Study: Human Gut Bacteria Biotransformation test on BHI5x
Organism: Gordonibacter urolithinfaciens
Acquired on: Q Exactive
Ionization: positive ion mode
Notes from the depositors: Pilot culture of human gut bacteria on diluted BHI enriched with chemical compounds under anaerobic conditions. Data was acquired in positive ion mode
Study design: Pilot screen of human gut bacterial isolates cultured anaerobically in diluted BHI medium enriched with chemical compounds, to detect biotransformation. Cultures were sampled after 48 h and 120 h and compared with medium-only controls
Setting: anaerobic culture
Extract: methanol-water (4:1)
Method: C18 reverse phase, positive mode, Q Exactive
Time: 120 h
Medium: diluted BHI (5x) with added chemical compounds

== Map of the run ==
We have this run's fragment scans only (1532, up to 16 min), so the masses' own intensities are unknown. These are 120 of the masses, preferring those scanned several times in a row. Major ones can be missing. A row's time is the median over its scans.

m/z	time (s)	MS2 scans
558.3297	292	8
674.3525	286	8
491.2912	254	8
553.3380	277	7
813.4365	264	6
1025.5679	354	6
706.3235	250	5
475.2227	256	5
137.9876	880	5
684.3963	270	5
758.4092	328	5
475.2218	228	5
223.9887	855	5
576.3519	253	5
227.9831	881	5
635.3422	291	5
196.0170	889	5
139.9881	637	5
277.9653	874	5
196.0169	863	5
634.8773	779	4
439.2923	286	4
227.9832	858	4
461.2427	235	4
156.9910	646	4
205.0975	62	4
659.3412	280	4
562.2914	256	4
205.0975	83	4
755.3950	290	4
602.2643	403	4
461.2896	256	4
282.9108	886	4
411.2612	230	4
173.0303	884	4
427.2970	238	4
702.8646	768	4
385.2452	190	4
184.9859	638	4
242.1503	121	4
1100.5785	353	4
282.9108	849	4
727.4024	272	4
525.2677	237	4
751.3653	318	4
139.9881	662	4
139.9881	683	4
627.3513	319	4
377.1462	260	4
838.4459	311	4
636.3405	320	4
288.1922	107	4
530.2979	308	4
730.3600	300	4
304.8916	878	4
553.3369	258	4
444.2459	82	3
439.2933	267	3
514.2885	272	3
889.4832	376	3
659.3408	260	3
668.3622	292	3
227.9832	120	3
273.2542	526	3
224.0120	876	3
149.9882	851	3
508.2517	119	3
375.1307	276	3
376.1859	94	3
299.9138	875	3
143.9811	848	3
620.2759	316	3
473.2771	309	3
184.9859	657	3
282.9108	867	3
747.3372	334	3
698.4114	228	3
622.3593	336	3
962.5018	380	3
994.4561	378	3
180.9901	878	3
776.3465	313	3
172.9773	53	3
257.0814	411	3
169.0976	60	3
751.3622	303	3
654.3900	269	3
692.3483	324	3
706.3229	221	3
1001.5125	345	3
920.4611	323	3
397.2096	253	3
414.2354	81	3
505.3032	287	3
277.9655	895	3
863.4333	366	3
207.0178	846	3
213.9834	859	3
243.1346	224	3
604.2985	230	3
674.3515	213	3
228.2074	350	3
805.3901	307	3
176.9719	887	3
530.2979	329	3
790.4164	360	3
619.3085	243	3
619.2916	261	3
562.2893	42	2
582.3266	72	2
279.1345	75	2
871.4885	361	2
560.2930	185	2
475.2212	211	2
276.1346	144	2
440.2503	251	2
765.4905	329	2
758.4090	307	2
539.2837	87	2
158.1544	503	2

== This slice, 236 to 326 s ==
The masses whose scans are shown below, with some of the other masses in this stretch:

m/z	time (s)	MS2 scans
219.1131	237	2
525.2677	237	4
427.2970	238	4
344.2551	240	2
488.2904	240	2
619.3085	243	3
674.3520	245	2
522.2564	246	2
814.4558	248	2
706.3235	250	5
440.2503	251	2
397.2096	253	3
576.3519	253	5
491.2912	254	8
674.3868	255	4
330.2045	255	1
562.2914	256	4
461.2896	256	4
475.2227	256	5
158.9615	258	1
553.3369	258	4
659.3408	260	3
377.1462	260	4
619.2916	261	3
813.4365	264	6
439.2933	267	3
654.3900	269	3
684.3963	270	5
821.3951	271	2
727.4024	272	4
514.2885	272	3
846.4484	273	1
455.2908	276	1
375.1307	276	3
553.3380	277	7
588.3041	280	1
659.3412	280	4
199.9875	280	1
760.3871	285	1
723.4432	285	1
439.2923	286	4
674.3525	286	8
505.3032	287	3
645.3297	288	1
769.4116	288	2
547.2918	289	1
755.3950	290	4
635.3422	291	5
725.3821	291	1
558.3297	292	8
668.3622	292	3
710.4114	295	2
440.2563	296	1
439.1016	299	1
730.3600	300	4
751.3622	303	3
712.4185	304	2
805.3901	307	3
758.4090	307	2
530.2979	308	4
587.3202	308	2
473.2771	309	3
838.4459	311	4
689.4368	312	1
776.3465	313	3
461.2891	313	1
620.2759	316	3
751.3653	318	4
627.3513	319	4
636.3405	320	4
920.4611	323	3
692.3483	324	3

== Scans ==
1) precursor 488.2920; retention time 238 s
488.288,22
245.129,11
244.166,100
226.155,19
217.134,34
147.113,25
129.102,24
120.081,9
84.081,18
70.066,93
Small ions: 147.113 C6H15N2O2+, 129.102 C6H13N2O+, 120.081 C8H10N+, 84.081 C5H10N+, 70.066 C4H8N+. Often a marker: 84.081 (lysine or pipecolate immonium), 70.066 (proline immonium); isomers are possible. Tentative formulas, best first: C30H38N3O3+ 0.27.

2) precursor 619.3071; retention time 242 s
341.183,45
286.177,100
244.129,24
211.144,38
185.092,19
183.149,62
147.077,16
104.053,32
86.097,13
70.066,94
Ion formula probably C27H44N6NaO9+. This ion alone may not settle the call.
Peaks: 341.183 = C15H25N4O5+ | 286.177 = C13H24N3O4+ | 244.129 = C10H18N3O4+ | 211.144 = C11H19N2O2+ | 185.092 = C8H13N2O3+ | 183.149 = C10H19N2O+ | 147.077 = C5H11N2O3+ | 86.097 = C5H12N+ | 70.066 = C4H8N+

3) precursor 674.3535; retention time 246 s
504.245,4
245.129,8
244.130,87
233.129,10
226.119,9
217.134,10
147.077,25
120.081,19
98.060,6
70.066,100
[M+H]+ of C32H47N7O9; a weak lead is CC(N)C(=O)NC(C(=O)N1CCCC1C(=O)NC(Cc1ccc(O)cc1)C(=O)N1CCCC1C(=O)NC(CCC(N)=O)C(=O)O)C(C)C or something close to it. Class: Carboxylic acids and derivatives.
Chance of each structure for C32H47N7O9 [M+H]+: CC(N)C(=O)NC(C(=O)N1CCCC1C(=O)NC(Cc1ccc(O)cc1)C(=O)N1CCCC1C(=O)NC(CCC(N)=O)C(=O)O)C(C)C, p=0.46 | none of these, p=0.54
Peaks: 504.245 = C24H34N5O7+ | 245.129 = C14H17N2O2+ | 244.130 = C10H18N3O4+ | 233.129 = C13H17N2O2+ | 226.119 = C10H16N3O3+ | 217.134 = C13H17N2O+ | 147.077 = C5H11N2O3+ | 120.081 = C8H10N+ | 98.060 = C5H8NO+ | 70.066 = C4H8N+

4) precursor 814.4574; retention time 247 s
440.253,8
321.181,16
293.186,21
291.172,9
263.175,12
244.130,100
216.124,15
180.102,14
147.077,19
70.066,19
Small ions: 147.077 C5H11N2O3+, 70.066 C4H8N+. Often a marker: 70.066 (proline immonium); isomers are possible.

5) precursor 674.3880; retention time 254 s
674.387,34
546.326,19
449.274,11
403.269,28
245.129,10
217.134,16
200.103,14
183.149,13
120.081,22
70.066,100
C33H52N7O8+; most likely C33H51N7O8 as [M+H]+. No structure assigned. A better scan would help confirm this.
Peaks: 674.387 = C33H52N7O8+ precursor | 546.326 = C23H44N7O8+ | 403.269 = C21H39O7+ | 245.129 = C14H17N2O2+ | 217.134 = C13H17N2O+ | 200.103 = C8H14N3O3+ | 183.149 = C10H19N2O+ | 120.081 = C8H10N+ | 70.066 = C4H8N+

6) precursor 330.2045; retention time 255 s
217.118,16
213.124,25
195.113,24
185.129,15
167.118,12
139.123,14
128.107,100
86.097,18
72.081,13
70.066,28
Small ions: 167.118 C9H15N2O+, 139.123 C8H15N2+, 128.107 C7H14NO+, 86.097 C5H12N+, 72.081 C4H10N+, 70.066 C4H8N+. Often a marker: 86.097 (leucine or isoleucine immonium), 70.066 (proline immonium); isomers are possible.

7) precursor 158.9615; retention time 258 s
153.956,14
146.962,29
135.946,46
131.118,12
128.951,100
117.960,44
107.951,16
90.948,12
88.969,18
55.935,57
Reads as salt cluster ion.

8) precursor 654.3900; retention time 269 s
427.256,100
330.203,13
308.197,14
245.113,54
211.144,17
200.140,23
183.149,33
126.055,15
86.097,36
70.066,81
Small ions: 126.055 C6H8NO2+, 86.097 C5H12N+, 70.066 C4H8N+. Often a marker: 86.097 (leucine or isoleucine immonium), 70.066 (proline immonium); isomers are possible.

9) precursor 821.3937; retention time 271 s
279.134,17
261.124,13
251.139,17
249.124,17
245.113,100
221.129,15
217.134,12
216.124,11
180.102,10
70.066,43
Ion formula probably C38H57N6O14+.
Peaks: 279.134 = C14H19N2O4+ | 261.124 = C14H17N2O3+ | 251.139 = C13H19N2O3+ | 249.124 = C13H17N2O3+ | 245.113 = C10H17N2O5+ | 221.129 = C12H17N2O2+ | 217.134 = C13H17N2O+ | 216.124 = C10H18NO4+ | 180.102 = C10H14NO2+ | 70.066 = C4H8N+

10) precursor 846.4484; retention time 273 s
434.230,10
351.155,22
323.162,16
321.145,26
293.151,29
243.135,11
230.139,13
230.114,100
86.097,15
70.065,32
Small ions: 86.097 C5H12N+, 70.065 C4H8N+. Often a marker: 70.065 (proline immonium); isomers are possible.

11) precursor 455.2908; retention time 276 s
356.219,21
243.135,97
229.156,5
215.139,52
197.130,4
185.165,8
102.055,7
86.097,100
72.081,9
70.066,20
Tentative formulas, best first: C27H39N2O4+ 0.69. The first would be C27H38N2O4 as [M+H]+. Assuming C27H39N2O4+: fragment formulas: 243.135 C11H19N2O4+, 229.156 C11H21N2O3+, 215.139 C10H19N2O3+, 185.165 C10H21N2O+, 102.055 C4H8NO2+, 86.097 C5H12N+, 72.081 C4H10N+, 70.066 C4H8N+.

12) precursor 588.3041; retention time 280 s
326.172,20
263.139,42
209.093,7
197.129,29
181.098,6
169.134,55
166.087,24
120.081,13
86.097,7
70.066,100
[M+H]+ of C29H41N5O8; a weak lead is CC(C)C(NC(=O)C1CCCN1)C(=O)NC(CCC(=O)O)C(=O)N1CCCC1C(=O)NC(Cc1ccccc1)C(=O)O or something close to it.
Chance of each structure for C29H41N5O8 [M+H]+: CC(C)C(NC(=O)C1CCCN1)C(=O)NC(CCC(=O)O)C(=O)N1CCCC1C(=O)NC(Cc1ccccc1)C(=O)O, p=0.39 | CC(C)C(N)C(=O)N1CCCC1C(=O)NC(CCC(=O)O)C(=O)N1CCCC1C(=O)NC(Cc1ccccc1)C(=O)O (in silico), p=0.06 | none of these, p=0.55
Peaks: 326.172 = C15H24N3O5+ | 263.139 = C14H19N2O3+ | 209.093 = C10H13N2O3+ | 197.129 = C10H17N2O2+ | 181.098 = C9H13N2O2+ | 169.134 = C9H17N2O+ | 166.087 = C9H12NO2+ | 120.081 = C8H10N+ | 86.097 = C5H12N+ | 70.066 = C4H8N+

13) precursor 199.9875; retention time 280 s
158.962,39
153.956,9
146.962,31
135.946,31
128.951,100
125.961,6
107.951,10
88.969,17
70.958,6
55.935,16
Reads as inorganic or metal-containing ion.

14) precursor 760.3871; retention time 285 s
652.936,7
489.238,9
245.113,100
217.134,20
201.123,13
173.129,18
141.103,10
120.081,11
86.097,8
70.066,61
Ion formula probably C36H54N7O11+.
Peaks: 245.113 = C10H17N2O5+ | 217.134 = C13H17N2O+ | 201.123 = C9H17N2O3+ | 173.129 = C8H17N2O2+ | 141.103 = C7H13N2O+ | 120.081 = C8H10N+ | 86.097 = C5H12N+ | 70.066 = C4H8N+

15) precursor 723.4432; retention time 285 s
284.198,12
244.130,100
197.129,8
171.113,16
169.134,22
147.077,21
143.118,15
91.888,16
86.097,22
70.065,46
C34H59N8O9+; most likely C34H58N8O9 as [M+H]+. No structure assigned. A better scan would help confirm this.
Peaks: 284.198 = C14H26N3O3+ | 244.130 = C10H18N3O4+ | 197.129 = C10H17N2O2+ | 171.113 = C8H15N2O2+ | 169.134 = C9H17N2O+ | 147.077 = C5H11N2O3+ | 143.118 = C7H15N2O+ | 86.097 = C5H12N+ | 70.065 = C4H8N+

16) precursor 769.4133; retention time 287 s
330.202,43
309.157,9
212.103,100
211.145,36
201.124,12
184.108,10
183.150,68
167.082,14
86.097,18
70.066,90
C34H57N8O12+; most likely C34H56N8O12 as [M+H]+. No structure assigned.
Peaks: 330.202 = C15H28N3O5+ | 212.103 = C9H14N3O3+ | 211.145 = C11H19N2O2+ | 201.124 = C9H17N2O3+ | 184.108 = C8H14N3O2+ | 183.150 = C10H19N2O+ | 167.082 = C8H11N2O2+ | 86.097 = C5H12N+ | 70.066 = C4H8N+

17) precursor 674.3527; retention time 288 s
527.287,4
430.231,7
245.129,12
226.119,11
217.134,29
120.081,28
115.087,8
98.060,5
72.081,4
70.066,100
[M+H]+ of C32H47N7O9; a weak lead is CC(C)C(NC(=O)C(CO)NC(=O)C(CCC(N)=O)NC(=O)C1CCCN1C(=O)C1CCCN1C(=O)C(N)Cc1ccccc1)C(=O)O or something close to it. Class: Polypeptides.
Peaks: 527.287 = C28H39N4O6+ | 430.231 = C18H32N5O7+ | 245.129 = C14H17N2O2+ | 226.119 = C10H16N3O3+ | 217.134 = C13H17N2O+ | 120.081 = C8H10N+ | 115.087 = C5H11N2O+ | 98.060 = C5H8NO+ | 70.066 = C4H8N+

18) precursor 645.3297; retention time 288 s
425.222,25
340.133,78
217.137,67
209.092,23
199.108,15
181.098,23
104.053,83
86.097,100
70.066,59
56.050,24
Ion formula probably C28H49N6O9S+.
Chance of each structure for C28H48N6O9S [M+H]+: CCC(C)C(NC(=O)C(CCSC)NC(=O)C1CCCN1C(=O)C(N)CCC(=O)O)C(=O)NCC(=O)NC(C(=O)O)C(C)C, p=0.19 | none of these, p=0.81
Peaks: 217.137 = C10H21N2OS+ | 209.092 = C10H13N2O3+ | 199.108 = C9H15N2O3+ | 181.098 = C9H13N2O2+ | 104.053 = C4H10NS+ | 86.097 = C5H12N+ | 70.066 = C4H8N+ | 56.050 = C3H6N+

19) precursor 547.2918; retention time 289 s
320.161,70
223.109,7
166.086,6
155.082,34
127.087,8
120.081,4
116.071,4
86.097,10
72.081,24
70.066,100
Small ions: 155.082 C7H11N2O2+, 127.087 C6H11N2O+, 86.097 C5H12N+, 72.081 C4H10N+, 70.066 C4H8N+. Often a marker: 70.066 (proline immonium); isomers are possible.

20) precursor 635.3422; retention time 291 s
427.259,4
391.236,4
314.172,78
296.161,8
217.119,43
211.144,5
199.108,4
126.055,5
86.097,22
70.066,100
C30H47N6O9+; most likely C30H46N6O9 as [M+H]+. No structure assigned.
Chance of each structure for C30H46N6O9 [M+H]+: CC(C)CC(NC(=O)C1CCCN1C(=O)C1CCC(=O)N1)C(=O)N1CCCC1C(=O)N1CCCC1C(=O)NC(C(=O)O)C(C)O (in silico), p=0.12 | none of these, p=0.88
Peaks: 427.259 = C25H35N2O4+ | 314.172 = C14H24N3O5+ | 296.161 = C14H22N3O4+ | 217.119 = C9H17N2O4+ | 211.144 = C11H19N2O2+ | 199.108 = C9H15N2O3+ | 126.055 = C6H8NO2+ | 86.097 = C5H12N+ | 70.066 = C4H8N+

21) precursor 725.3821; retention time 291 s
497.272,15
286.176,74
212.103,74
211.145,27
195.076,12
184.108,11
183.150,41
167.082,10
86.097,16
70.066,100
Ion formula probably C32H53N8O11+.
Peaks: 286.176 = C13H24N3O4+ | 212.103 = C9H14N3O3+ | 211.145 = C11H19N2O2+ | 195.076 = C9H11N2O3+ | 184.108 = C8H14N3O2+ | 183.150 = C10H19N2O+ | 167.082 = C8H11N2O2+ | 86.097 = C5H12N+ | 70.066 = C4H8N+

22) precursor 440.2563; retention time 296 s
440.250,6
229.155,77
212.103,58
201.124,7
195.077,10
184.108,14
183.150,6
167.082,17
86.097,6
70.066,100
Small ions: 167.082 C8H11N2O2+, 86.097 C5H12N+, 70.066 C4H8N+. Often a marker: 70.066 (proline immonium); isomers are possible.

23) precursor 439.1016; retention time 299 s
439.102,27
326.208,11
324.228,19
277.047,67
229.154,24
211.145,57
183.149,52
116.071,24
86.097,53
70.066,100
Neutral losses: C6H10O5 to 277.047. Small ions: 116.071 C5H10NO2+, 86.097 C5H12N+, 70.066 C4H8N+. Often a marker: 86.097 (leucine or isoleucine immonium), 70.066 (proline immonium); isomers are possible. Tentative formulas, best first: C17H20N4O8P+ 0.18.

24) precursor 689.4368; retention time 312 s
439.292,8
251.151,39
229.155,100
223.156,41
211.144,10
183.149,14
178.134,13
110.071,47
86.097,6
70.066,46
[M+H]+ of C34H56N8O7; a weak lead is CC(C)CC(NC(=O)C1CCCN1C(=O)C(CC(C)C)NC(=O)C1CCCN1C(=O)C(CC(C)C)NC(=O)C(N)Cc1cnc[nH]1)C(=O)O or something close to it.
Chance of each structure for C34H56N8O7 [M+H]+: CC(C)CC(NC(=O)C1CCCN1C(=O)C(CC(C)C)NC(=O)C1CCCN1C(=O)C(CC(C)C)NC(=O)C(N)Cc1cnc[nH]1)C(=O)O, p=0.31 | CC(C)CC(N)C(=O)NC(Cc1cnc[nH]1)C(=O)NC(CC(C)C)C(=O)N1CCCC1C(=O)NC(CC(C)C)C(=O)N1CCCC1C(=O)O, p=0.04 | none of these, p=0.65
Peaks: 439.292 = C22H39N4O5+ | 251.151 = C12H19N4O2+ | 229.155 = C11H21N2O3+ | 223.156 = C11H19N4O+ | 211.144 = C11H19N2O2+ | 183.149 = C10H19N2O+ | 178.134 = C10H16N3+ | 110.071 = C5H8N3+ | 86.097 = C5H12N+ | 70.066 = C4H8N+

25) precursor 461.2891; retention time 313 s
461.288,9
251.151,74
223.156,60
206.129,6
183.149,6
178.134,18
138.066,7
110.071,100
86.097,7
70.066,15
Small ions: 138.066 C6H8N3O+, 110.071 C5H8N3+, 86.097 C5H12N+, 70.066 C4H8N+. Often a marker: 110.071 (histidine immonium); isomers are possible.

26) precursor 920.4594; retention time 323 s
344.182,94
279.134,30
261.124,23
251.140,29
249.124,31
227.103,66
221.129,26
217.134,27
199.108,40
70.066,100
Small ions: 70.066 C4H8N+. Often a marker: 70.066 (proline immonium); isomers are possible.

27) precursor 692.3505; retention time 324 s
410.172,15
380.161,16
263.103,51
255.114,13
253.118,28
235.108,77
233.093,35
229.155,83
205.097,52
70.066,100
Small ions: 70.066 C4H8N+. Often a marker: 70.066 (proline immonium); isomers are possible.

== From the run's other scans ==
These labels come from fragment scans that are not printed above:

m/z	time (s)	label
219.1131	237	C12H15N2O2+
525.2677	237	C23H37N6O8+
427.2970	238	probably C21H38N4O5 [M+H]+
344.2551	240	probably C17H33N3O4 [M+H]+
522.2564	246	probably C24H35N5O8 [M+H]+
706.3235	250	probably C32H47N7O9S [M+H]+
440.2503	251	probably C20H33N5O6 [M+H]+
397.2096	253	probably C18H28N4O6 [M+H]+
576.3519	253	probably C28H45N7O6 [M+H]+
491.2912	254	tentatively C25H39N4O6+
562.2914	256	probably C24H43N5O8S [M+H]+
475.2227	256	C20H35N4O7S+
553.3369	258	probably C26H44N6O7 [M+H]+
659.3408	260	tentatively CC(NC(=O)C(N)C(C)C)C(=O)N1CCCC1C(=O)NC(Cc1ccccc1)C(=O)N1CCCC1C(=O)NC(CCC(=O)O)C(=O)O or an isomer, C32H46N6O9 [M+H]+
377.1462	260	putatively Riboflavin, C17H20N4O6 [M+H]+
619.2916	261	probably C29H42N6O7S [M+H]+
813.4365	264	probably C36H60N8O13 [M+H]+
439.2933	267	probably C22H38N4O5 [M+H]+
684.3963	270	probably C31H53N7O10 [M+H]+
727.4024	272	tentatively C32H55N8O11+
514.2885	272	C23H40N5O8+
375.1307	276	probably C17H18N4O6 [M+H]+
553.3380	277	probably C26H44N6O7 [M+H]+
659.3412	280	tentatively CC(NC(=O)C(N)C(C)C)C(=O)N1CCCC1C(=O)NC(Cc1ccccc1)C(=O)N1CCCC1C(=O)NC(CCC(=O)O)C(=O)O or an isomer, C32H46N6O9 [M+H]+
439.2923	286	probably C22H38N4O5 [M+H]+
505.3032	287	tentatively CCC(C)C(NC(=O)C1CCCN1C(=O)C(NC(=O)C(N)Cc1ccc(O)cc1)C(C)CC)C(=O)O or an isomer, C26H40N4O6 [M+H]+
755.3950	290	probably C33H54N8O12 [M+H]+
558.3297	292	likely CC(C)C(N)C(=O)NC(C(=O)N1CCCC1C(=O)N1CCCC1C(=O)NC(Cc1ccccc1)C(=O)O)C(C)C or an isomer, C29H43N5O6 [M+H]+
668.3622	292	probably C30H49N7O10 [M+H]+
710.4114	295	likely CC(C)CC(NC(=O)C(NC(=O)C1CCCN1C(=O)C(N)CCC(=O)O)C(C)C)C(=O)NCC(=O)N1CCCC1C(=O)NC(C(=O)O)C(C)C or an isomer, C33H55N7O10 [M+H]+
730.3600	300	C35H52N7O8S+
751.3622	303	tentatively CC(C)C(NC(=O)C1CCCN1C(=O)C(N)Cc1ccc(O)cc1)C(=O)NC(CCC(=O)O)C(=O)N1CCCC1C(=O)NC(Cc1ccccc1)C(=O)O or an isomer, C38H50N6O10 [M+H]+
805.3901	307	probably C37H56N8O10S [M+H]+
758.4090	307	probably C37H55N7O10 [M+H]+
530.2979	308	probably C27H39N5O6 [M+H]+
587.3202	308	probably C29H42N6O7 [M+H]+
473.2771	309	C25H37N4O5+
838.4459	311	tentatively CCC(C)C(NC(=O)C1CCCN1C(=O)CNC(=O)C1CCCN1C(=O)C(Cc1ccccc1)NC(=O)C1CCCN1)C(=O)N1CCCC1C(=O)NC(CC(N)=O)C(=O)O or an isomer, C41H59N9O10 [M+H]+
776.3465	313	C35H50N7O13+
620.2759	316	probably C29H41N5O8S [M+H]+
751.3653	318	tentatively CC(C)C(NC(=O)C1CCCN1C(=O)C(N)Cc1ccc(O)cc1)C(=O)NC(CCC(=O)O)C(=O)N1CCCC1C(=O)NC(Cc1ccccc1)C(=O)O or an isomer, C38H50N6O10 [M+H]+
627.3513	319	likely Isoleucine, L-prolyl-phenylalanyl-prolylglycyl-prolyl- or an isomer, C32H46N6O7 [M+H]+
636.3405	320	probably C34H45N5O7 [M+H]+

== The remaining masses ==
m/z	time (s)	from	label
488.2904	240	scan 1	unknown
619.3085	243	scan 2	tentatively C27H44N6NaO9+
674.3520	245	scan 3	tentatively CC(N)C(=O)NC(C(=O)N1CCCC1C(=O)NC(Cc1ccc(O)cc1)C(=O)N1CCCC1C(=O)NC(CCC(N)=O)C(=O)O)C(C)C or an isomer, C32H47N7O9 [M+H]+
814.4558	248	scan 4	unknown
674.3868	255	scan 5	probably C33H51N7O8 [M+H]+
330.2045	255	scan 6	unknown
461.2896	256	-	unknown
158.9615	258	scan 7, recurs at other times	probably a salt cluster ion (perhaps background, or a peak's tail)
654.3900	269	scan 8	unknown
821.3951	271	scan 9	tentatively C38H57N6O14+
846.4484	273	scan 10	unknown
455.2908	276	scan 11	unknown
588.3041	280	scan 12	tentatively CC(C)C(NC(=O)C1CCCN1)C(=O)NC(CCC(=O)O)C(=O)N1CCCC1C(=O)NC(Cc1ccccc1)C(=O)O or an isomer, C29H41N5O8 [M+H]+
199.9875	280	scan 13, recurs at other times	probably an inorganic or metal-containing ion (perhaps background, or a peak's tail)
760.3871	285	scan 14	tentatively C36H54N7O11+
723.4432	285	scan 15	probably C34H58N8O9 [M+H]+
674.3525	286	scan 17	tentatively CC(C)C(NC(=O)C(CO)NC(=O)C(CCC(N)=O)NC(=O)C1CCCN1C(=O)C1CCCN1C(=O)C(N)Cc1ccccc1)C(=O)O or an isomer, C32H47N7O9 [M+H]+
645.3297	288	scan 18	tentatively C28H49N6O9S+
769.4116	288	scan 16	probably C34H56N8O12 [M+H]+
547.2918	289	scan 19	unknown
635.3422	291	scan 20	probably C30H46N6O9 [M+H]+
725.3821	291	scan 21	tentatively C32H53N8O11+
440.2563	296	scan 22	unknown
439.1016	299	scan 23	unknown
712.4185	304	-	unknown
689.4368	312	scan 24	tentatively CC(C)CC(NC(=O)C1CCCN1C(=O)C(CC(C)C)NC(=O)C1CCCN1C(=O)C(CC(C)C)NC(=O)C(N)Cc1cnc[nH]1)C(=O)O or an isomer, C34H56N8O7 [M+H]+
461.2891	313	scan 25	unknown
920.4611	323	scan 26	unknown
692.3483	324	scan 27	unknown